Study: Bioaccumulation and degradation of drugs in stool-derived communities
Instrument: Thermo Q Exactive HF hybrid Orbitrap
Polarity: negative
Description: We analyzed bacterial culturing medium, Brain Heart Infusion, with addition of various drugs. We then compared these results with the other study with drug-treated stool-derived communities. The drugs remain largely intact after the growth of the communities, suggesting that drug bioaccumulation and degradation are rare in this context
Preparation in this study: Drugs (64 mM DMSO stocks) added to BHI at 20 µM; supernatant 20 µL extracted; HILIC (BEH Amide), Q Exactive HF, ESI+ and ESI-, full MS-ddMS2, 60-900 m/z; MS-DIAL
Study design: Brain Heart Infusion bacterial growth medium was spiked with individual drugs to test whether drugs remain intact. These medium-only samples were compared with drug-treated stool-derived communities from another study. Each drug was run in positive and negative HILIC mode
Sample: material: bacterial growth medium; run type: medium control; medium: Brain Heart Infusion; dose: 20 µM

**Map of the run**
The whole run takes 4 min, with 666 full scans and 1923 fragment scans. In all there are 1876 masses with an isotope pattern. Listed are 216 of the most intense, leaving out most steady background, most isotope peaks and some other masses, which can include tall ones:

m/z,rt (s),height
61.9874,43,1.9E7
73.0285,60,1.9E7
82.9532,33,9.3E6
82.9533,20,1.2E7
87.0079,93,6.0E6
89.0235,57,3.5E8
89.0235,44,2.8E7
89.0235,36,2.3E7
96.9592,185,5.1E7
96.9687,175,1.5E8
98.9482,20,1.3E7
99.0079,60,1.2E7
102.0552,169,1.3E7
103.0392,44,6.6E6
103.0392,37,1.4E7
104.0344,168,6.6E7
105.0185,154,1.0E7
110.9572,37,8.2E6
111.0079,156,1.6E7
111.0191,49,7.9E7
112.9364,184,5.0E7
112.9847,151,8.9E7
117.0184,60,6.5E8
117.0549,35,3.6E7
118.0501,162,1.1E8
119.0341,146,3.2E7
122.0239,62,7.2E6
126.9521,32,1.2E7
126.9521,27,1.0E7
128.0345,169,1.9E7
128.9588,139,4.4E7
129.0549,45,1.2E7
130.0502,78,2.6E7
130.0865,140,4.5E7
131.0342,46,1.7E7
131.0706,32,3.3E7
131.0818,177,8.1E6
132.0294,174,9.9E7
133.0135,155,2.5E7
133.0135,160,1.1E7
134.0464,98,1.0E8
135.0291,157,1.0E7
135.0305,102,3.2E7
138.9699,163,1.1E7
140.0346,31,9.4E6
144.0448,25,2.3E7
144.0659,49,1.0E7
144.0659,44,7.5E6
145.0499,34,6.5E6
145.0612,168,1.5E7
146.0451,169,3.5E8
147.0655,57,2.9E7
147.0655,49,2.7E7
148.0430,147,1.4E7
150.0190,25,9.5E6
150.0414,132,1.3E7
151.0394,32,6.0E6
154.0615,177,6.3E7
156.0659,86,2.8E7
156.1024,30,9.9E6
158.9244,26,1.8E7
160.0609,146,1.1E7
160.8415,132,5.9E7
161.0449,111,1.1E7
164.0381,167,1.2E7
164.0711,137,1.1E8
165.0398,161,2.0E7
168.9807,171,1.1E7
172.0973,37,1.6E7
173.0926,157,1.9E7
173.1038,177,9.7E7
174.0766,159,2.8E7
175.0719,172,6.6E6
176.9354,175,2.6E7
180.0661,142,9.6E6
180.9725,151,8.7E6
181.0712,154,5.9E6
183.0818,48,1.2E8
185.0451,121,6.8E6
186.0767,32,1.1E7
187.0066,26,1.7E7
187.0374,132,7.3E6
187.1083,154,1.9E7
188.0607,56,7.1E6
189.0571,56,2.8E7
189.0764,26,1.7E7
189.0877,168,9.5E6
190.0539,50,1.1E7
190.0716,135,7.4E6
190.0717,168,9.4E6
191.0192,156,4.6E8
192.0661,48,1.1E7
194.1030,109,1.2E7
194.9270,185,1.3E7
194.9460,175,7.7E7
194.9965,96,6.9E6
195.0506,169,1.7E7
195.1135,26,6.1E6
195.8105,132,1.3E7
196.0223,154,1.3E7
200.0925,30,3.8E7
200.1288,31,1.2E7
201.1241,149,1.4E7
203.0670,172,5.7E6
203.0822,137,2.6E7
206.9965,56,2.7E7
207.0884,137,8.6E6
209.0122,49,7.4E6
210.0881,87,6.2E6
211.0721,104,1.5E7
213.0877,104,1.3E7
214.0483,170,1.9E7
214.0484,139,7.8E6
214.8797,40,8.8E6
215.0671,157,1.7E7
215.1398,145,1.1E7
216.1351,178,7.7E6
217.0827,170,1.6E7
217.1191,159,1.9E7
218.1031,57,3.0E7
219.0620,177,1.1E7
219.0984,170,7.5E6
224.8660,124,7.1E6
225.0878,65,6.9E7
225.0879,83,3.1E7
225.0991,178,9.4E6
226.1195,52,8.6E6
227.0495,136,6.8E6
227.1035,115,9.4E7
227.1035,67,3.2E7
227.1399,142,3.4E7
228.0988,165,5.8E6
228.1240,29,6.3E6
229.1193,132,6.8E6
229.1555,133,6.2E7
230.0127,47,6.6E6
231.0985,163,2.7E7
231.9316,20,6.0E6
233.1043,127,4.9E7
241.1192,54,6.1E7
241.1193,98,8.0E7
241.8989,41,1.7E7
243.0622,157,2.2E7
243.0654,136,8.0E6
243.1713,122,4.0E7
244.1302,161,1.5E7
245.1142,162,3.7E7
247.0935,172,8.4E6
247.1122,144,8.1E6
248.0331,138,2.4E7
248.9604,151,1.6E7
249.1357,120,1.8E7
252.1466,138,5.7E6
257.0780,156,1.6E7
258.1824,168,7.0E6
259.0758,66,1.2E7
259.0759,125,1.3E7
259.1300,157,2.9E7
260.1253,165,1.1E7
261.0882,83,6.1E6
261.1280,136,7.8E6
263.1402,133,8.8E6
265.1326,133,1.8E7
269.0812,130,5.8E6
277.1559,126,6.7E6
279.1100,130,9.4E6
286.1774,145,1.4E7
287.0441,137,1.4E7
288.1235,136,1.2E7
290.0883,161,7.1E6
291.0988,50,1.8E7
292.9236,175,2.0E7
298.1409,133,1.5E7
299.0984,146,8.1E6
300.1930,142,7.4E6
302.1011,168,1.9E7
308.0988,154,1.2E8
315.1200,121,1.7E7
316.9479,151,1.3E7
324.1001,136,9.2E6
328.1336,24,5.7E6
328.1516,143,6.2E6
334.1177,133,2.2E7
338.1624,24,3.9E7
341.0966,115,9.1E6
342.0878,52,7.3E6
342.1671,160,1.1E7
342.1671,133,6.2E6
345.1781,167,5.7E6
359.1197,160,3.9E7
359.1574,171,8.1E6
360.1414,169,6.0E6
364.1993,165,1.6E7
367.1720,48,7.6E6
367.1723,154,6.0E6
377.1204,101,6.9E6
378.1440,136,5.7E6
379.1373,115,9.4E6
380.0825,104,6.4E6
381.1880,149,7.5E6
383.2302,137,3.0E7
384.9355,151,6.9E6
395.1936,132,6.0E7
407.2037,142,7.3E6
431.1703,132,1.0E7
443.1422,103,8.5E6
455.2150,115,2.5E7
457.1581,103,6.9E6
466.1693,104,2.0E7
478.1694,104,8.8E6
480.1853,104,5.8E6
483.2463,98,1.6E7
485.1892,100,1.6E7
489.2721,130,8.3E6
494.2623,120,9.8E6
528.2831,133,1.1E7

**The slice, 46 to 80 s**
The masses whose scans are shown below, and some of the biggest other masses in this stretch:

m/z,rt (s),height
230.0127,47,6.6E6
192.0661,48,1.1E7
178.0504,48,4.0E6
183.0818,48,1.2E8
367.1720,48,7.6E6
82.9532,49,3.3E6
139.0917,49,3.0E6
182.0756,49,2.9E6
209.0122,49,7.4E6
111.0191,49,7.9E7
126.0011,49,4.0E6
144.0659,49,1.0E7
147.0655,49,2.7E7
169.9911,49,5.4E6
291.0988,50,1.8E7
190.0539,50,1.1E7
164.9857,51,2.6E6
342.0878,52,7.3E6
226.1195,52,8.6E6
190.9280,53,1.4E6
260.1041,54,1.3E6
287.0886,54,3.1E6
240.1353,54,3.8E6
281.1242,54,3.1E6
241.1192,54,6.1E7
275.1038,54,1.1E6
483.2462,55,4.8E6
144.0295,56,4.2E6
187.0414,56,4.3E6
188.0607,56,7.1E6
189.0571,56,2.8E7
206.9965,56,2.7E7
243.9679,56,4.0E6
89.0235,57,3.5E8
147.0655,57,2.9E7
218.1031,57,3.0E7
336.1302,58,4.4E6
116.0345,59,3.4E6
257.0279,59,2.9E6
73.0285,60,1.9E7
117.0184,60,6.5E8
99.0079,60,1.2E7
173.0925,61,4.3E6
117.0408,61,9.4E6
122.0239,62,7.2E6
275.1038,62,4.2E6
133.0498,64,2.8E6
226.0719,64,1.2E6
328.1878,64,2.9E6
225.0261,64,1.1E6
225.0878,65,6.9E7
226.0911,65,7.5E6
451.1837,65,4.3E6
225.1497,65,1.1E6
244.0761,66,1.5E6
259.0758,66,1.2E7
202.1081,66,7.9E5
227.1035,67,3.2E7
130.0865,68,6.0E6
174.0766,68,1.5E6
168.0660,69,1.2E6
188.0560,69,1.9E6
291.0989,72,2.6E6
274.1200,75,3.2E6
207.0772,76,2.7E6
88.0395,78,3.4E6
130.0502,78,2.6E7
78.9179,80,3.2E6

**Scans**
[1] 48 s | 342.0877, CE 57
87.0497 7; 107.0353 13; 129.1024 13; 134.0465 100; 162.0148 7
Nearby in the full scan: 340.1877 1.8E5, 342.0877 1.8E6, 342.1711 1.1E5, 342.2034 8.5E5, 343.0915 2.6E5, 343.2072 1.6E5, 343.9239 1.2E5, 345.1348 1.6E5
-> Tentative composition C12H16N5O5S-.
Peak formulas, by exact mass:
m/z 129.1024 C6H13N2O-
m/z 134.0465 C5H4N5-
m/z 162.0148 C3H4N3O5-

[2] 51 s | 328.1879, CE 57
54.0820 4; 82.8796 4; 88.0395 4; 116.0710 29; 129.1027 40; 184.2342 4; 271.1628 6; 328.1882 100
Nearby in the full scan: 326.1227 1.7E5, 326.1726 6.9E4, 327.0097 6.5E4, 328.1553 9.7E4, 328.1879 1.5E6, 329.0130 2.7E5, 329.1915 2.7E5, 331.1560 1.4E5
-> Tentative composition C15H26N3O5-.
Peak formulas, by exact mass:
m/z 88.0395 C3H6NO2-
m/z 116.0710 C5H10NO2-
m/z 129.1027 C6H13N2O-
m/z 271.1628 C13H23N2O4- loss of C2H3NO
m/z 328.1882 C15H26N3O5- precursor

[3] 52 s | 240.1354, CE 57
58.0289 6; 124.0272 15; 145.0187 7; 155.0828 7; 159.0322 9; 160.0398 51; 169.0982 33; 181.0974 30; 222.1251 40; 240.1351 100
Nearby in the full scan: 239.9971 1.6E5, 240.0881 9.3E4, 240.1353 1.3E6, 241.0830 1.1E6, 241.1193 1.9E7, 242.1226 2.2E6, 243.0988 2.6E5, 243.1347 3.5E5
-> Composition C11H18N3O3-; not identified further.
Peak formulas, by exact mass:
m/z 58.0289 C2H4NO-
m/z 155.0828 C7H11N2O2- loss of C4H7NO
m/z 169.0982 C8H13N2O2- loss of C3H5NO
m/z 181.0974 C9H13N2O2- loss of C2H5NO
m/z 222.1251 C11H16N3O2- loss of H2O
m/z 240.1351 C11H18N3O3- precursor

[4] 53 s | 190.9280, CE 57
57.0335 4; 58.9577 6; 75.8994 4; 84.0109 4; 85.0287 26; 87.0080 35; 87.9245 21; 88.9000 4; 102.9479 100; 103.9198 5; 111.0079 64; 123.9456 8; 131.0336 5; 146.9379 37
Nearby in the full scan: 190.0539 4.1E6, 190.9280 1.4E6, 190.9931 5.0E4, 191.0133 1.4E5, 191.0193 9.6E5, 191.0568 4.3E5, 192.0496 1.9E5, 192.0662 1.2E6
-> Likely inorganic or metal-containing ion. The spectrum may be mixed.

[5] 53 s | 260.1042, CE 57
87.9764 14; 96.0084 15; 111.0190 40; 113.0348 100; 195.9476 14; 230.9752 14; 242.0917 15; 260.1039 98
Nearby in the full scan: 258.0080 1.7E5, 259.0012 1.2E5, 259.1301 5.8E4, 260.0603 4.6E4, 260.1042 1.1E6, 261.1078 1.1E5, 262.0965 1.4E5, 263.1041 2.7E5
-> Ion C13H14N3O3-, likely [M-H]- of C13H15N3O3; structure open.
Peak formulas, by exact mass:
m/z 96.0084 C4H2NO2-
m/z 111.0190 C4H3N2O2-
m/z 113.0348 C4H5N2O2-
m/z 242.0917 C13H12N3O2- loss of H2O
m/z 260.1039 C13H14N3O3- precursor

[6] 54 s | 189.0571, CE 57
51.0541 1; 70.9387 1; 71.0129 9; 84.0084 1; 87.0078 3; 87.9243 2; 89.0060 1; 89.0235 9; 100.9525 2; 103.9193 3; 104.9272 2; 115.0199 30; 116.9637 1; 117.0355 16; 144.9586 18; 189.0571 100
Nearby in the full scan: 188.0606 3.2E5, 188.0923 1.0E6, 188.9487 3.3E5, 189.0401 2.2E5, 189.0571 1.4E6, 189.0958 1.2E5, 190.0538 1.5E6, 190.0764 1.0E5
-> No confident formula. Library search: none.

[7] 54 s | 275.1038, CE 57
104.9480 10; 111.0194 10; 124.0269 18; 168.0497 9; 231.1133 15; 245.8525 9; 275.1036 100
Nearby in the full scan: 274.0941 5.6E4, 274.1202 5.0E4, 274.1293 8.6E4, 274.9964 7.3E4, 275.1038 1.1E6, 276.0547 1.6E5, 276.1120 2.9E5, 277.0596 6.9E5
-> Tentative composition C14H15N2O4-. A better scan would help confirm this.
Peak formulas, by exact mass:
m/z 111.0194 C4H3N2O2-
m/z 231.1133 C13H15N2O2- loss of CO2
m/z 275.1036 C14H15N2O4- precursor

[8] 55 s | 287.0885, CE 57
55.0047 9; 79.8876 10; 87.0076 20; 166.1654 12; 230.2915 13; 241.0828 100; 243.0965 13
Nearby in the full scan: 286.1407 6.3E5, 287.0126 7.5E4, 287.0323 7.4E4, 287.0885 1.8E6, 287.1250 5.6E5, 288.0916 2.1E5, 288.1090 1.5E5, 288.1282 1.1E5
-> Composition C11H15N2O7-; not identified further. A better scan would help confirm this.
Peak formulas, by exact mass:
m/z 87.0076 C3H3O3-
m/z 241.0828 C10H13N2O5- loss of CH2O2
m/z 243.0965 C10H15N2O5- loss of CO2

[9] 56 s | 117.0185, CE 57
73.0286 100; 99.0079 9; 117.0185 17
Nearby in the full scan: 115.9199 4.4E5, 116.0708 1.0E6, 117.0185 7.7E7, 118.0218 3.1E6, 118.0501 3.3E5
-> Likely Succinic acid, O=C(O)CCC(=O)O (C4H6O4, [M-H]-).
Peak formulas, by exact mass:
m/z 73.0286 C3H5O2- loss of CO2
m/z 99.0079 C4H3O3- loss of H2O
m/z 117.0185 C4H5O4- precursor
Possible structures for C4H6O4 [M-H]- (probability):
Succinic acid, O=C(O)CCC(=O)O 72%
not listed 28%

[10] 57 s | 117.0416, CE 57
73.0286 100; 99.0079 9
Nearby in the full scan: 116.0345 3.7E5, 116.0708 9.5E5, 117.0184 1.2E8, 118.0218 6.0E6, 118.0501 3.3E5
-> Likely multiply charged ion. Another ion of the same compound would help confirm this. The spectrum may be mixed.

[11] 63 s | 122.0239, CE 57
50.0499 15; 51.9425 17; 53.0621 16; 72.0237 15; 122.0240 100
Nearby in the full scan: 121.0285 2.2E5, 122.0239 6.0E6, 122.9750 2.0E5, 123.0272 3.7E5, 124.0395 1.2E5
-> Tentative composition C6H4NO2-.

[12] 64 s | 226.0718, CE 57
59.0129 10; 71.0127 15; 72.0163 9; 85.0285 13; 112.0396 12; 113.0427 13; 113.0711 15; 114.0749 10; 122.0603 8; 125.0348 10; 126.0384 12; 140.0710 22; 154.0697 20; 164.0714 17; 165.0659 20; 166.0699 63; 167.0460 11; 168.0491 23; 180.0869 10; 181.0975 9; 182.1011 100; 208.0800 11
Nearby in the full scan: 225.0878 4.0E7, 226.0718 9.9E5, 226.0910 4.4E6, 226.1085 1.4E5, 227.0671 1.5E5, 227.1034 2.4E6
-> Tentative composition C10H12NO5-. Another ion of the same compound would help confirm this. The spectrum may be mixed.

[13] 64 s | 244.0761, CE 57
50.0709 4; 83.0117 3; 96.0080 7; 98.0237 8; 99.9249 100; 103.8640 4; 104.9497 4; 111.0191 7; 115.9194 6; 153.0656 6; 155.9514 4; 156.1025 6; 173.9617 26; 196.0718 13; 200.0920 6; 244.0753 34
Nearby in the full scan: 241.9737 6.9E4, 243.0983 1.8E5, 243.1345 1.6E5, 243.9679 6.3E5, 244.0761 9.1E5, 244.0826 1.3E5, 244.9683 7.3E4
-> Ion C9H14N3O3S-, likely [M-H]- of C9H15N3O3S; structure open. Some main peaks are unassigned, so the spectrum may be mixed.

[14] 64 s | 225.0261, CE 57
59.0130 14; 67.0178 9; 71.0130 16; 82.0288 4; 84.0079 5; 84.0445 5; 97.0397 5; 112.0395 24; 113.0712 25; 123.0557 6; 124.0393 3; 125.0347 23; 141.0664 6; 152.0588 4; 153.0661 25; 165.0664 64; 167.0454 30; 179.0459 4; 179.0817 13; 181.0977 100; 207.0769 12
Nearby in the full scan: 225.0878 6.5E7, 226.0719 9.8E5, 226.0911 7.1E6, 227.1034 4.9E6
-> No confident formula. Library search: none. The spectrum may be mixed.

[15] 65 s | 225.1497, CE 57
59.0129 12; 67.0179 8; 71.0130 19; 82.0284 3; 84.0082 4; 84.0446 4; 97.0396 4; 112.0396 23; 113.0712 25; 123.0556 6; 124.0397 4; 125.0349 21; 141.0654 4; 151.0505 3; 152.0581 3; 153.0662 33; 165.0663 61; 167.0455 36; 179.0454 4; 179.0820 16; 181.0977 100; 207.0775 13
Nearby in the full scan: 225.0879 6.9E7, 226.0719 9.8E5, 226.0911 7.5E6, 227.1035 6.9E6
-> No confident formula. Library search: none. The spectrum may be mixed.

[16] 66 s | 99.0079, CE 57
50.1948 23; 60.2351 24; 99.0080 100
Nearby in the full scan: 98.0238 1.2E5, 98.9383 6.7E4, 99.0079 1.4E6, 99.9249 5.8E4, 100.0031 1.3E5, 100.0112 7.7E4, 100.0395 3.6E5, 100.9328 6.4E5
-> Composition C4H3O3-; not identified further. Another ion of the same compound would help confirm this.

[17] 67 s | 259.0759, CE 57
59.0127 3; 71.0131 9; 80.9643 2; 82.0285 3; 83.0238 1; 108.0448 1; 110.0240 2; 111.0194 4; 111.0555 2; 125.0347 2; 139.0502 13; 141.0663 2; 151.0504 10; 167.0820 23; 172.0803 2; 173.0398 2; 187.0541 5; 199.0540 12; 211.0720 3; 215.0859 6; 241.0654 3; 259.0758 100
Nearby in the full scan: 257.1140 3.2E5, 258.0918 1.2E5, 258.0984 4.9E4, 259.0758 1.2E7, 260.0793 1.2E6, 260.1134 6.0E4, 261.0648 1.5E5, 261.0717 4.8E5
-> Composition C10H15N2O4S-; not identified further. Likely class: Carboximidic acids and derivatives.
Peak formulas, by exact mass:
m/z 59.0127 C2H3O2-
m/z 71.0131 C3H3O2-
m/z 80.9643 HO3S-
m/z 82.0285 C4H4NO-
m/z 83.0238 C3H3N2O-
m/z 108.0448 C6H6NO-
m/z 110.0240 C5H4NO2-
m/z 111.0194 C4H3N2O2-
m/z 111.0555 C5H7N2O-
m/z 125.0347 C5H5N2O2-
m/z 139.0502 C6H7N2O2-
m/z 141.0663 C6H9N2O2-
m/z 151.0504 C7H7N2O2-
m/z 167.0820 C8H11N2O2- loss of C2H4O2S
m/z 172.0803 C8H14NOS- loss of C2HNO3
m/z 187.0541 C7H11N2O2S- loss of C3H4O2
m/z 199.0540 C8H11N2O2S- loss of C2H4O2
m/z 211.0720 C9H11N2O4- loss of CH4S
m/z 215.0859 C9H15N2O2S- loss of CO2
m/z 241.0654 C10H13N2O3S- loss of H2O
m/z 259.0758 C10H15N2O4S- precursor

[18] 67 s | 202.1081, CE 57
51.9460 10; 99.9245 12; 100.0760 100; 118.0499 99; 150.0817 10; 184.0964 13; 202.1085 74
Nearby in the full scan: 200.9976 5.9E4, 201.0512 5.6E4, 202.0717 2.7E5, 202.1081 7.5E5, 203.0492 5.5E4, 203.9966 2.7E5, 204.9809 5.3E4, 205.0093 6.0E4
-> Ion C9H16NO4-, likely [M-H]- of C9H17NO4; structure open.
Peak formulas, by exact mass:
m/z 100.0760 C5H10NO-
m/z 118.0499 C4H8NO3- loss of C5H8O
m/z 184.0964 C9H14NO3- loss of H2O
m/z 202.1085 C9H16NO4- precursor
Possible structures for C9H17NO4 [M-H]- (probability):
2-hydroxy-4-(3-methylbutanoylamino)butanoic acid, CC(C)CC(=O)NCCC(O)C(=O)O 10%
2-hydroxy-4-(pentanoylamino)butanoic acid, CCCCC(=O)NCCC(O)C(=O)O 6%
4-hydroxy-2-(pentanoylamino)butanoic acid, CCCCC(=O)NC(CCO)C(=O)O (in silico) 4%
not listed 80%

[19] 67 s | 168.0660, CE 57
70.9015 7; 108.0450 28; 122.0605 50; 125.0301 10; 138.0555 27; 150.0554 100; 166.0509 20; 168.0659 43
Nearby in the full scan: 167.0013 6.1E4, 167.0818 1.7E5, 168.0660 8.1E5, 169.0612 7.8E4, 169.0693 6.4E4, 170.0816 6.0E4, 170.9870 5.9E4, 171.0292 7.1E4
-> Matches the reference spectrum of pyridoxine. Formula C8H11NO3, ion [M-H]-, structure Cc1ncc(CO)c(CO)c1O. Belongs to Organoheterocyclic compounds / Pyridines and derivatives.
Peak formulas, by exact mass:
m/z 108.0450 C6H6NO- loss of C2H4O2
m/z 122.0605 C7H8NO- loss of CH2O2
m/z 138.0555 C7H8NO2- loss of CH2O
m/z 150.0554 C8H8NO2- loss of H2O
m/z 168.0659 C8H10NO3- precursor

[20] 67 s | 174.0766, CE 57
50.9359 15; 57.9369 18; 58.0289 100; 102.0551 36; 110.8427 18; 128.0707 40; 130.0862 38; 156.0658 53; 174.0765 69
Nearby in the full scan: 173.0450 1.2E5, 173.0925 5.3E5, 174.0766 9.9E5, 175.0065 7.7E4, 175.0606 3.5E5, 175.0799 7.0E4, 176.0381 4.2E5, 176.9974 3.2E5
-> Composition C7H12NO4-; not identified further.
Peak formulas, by exact mass:
m/z 58.0289 C2H4NO-
m/z 102.0551 C4H8NO2- loss of C3H4O2
m/z 128.0707 C6H10NO2- loss of CH2O2
m/z 130.0862 C6H12NO2- loss of CO2
m/z 156.0658 C7H10NO3- loss of H2O
m/z 174.0765 C7H12NO4- precursor

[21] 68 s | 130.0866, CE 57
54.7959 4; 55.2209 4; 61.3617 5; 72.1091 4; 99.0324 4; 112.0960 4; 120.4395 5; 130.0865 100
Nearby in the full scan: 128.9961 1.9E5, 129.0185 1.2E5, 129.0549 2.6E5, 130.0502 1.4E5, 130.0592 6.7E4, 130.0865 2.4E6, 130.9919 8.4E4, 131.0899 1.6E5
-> Composition C6H12NO2-; not identified further. May be an in-source fragment.

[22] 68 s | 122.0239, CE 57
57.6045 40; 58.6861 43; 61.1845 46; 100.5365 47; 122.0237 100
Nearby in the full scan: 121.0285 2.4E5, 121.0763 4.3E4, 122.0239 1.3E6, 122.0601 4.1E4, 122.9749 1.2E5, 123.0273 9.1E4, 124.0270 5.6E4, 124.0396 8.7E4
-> Tentative composition C6H4NO2-. A better scan would help confirm this. Some main peaks are unassigned, so the spectrum may be mixed.

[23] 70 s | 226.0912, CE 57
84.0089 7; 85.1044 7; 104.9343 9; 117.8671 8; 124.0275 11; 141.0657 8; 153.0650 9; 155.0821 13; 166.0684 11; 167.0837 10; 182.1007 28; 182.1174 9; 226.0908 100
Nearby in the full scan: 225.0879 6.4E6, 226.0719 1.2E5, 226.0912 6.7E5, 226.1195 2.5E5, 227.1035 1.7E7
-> Tentative composition C7H16NO7-. A better scan would help confirm this.

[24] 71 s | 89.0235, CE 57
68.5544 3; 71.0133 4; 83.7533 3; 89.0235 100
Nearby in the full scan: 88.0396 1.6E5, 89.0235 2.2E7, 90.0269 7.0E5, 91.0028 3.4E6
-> Composition C3H5O3-; not identified further. A better scan would help confirm this.

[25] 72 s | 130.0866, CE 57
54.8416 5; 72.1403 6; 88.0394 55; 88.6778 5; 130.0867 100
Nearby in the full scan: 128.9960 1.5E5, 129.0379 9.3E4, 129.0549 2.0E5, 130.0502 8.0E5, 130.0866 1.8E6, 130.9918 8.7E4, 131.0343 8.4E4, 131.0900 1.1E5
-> Ion C6H12NO2-, likely [M-H]- of C6H13NO2; structure open. Likely class: Carboxylic acids and derivatives. A better scan would help confirm this.
Peak formulas, by exact mass:
m/z 88.0394 C3H6NO2- loss of C3H6
m/z 130.0867 C6H12NO2- precursor
Possible structures for C6H13NO2 [M-H]- (probability):
2-(propan-2-ylamino)propanoic acid, CC(C)NC(C)C(=O)O 38%
2-(propylamino)propanoic acid, CCCNC(C)C(=O)O 4%
not listed 58%

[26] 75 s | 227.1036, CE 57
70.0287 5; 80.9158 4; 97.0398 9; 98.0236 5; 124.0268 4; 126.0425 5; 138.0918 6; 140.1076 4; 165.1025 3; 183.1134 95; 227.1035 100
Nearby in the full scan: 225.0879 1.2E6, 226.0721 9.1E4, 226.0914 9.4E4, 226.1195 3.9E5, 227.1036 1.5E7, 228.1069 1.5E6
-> Composition C10H15N2O4-; not identified further. Likely class: Carboxylic acids and derivatives. May be an in-source fragment.
Peak formulas, by exact mass:
m/z 70.0287 C3H4NO-
m/z 97.0398 C4H5N2O-
m/z 98.0236 C4H4NO2-
m/z 138.0918 C8H12NO- loss of C2H3NO3
m/z 140.1076 C8H14NO- loss of C2HNO3
m/z 183.1134 C9H15N2O2- loss of CO2
m/z 227.1035 C10H15N2O4- precursor

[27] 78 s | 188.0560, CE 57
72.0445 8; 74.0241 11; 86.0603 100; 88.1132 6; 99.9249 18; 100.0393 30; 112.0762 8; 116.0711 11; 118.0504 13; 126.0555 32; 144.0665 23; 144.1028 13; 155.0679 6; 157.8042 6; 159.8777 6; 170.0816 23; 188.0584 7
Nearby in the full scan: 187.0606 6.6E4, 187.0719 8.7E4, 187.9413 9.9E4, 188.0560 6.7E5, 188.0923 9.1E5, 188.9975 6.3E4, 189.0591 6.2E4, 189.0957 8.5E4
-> Composition C7H10NO5-; not identified further. Likely class: Carboxylic acids and derivatives.
Peak formulas, by exact mass:
m/z 72.0445 C3H6NO-
m/z 74.0241 C2H4NO2-
m/z 86.0603 C4H8NO-
m/z 100.0393 C4H6NO2- loss of C3H4O3
m/z 116.0711 C5H10NO2- loss of C2O3
m/z 118.0504 C4H8NO3- loss of C3H2O2
m/z 126.0555 C6H8NO2- loss of CH2O3
m/z 144.0665 C6H10NO3- loss of CO2

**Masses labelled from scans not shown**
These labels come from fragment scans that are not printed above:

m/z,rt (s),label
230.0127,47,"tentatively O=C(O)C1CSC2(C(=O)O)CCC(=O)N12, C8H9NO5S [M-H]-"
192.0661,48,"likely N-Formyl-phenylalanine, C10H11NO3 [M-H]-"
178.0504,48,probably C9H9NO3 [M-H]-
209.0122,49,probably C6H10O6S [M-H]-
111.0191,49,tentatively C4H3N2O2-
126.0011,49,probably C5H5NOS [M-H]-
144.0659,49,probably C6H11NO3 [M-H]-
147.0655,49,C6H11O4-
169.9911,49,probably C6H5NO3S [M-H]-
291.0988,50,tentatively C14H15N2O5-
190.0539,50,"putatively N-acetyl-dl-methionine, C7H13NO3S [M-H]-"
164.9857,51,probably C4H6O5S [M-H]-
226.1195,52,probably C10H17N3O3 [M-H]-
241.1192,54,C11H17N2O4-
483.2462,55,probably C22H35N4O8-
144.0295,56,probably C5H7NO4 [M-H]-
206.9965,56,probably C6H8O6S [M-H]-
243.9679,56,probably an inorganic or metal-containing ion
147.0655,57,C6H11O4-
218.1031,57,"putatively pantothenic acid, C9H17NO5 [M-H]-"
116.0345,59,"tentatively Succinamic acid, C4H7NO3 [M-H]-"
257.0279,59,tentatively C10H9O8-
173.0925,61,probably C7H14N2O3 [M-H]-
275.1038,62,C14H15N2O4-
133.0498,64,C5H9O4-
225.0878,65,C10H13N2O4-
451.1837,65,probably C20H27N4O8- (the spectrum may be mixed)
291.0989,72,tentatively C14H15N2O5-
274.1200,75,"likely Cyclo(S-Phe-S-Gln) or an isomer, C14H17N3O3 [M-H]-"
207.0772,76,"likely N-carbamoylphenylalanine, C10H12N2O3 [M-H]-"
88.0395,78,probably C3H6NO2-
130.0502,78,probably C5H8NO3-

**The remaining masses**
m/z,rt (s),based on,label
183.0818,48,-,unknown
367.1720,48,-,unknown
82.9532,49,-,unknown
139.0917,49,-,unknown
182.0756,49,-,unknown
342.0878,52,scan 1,tentatively C12H16N5O5S-
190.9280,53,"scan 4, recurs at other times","probably an inorganic or metal-containing ion (perhaps background, or a peak's tail)"
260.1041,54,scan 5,probably C13H15N3O3 [M-H]-
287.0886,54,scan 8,probably C11H15N2O7-
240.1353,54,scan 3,C11H18N3O3-
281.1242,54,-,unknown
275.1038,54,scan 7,tentatively C14H15N2O4-
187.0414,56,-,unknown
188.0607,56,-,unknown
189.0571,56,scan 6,unknown
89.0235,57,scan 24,probably C3H5O3-
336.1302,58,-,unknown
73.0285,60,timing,probably an in-source fragment of the molecule that gives 117.0184 (likely Succinic acid)
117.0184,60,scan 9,"likely Succinic acid, C4H6O4 [M-H]-"
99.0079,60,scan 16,probably C4H3O3-
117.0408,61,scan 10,probably a multiply charged ion
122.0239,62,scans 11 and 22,tentatively C6H4NO2-
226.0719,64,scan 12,tentatively C10H12NO5- (the spectrum may be mixed)
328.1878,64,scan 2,tentatively C15H26N3O5-
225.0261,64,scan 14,unknown
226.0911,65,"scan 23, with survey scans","probably an isotope peak of 225.0878, and not the ion that its scan alone suggests"
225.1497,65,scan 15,unknown
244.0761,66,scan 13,probably C9H15N3O3S [M-H]- (the spectrum may be mixed)
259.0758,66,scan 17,C10H15N2O4S-
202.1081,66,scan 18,probably C9H17NO4 [M-H]-
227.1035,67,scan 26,C10H15N2O4-
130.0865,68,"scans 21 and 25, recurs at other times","probably C6H13NO2 [M-H]- (perhaps background, or a peak's tail)"
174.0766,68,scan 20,C7H12NO4-
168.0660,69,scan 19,"putatively pyridoxine, C8H11NO3 [M-H]-"
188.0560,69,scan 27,C7H10NO5-
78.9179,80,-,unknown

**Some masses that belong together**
- At 60 s, 2 masses probably come from one molecule, likely Succinic acid (C4H6O4): 117.0184 [M-H]- and 73.0285 fragment.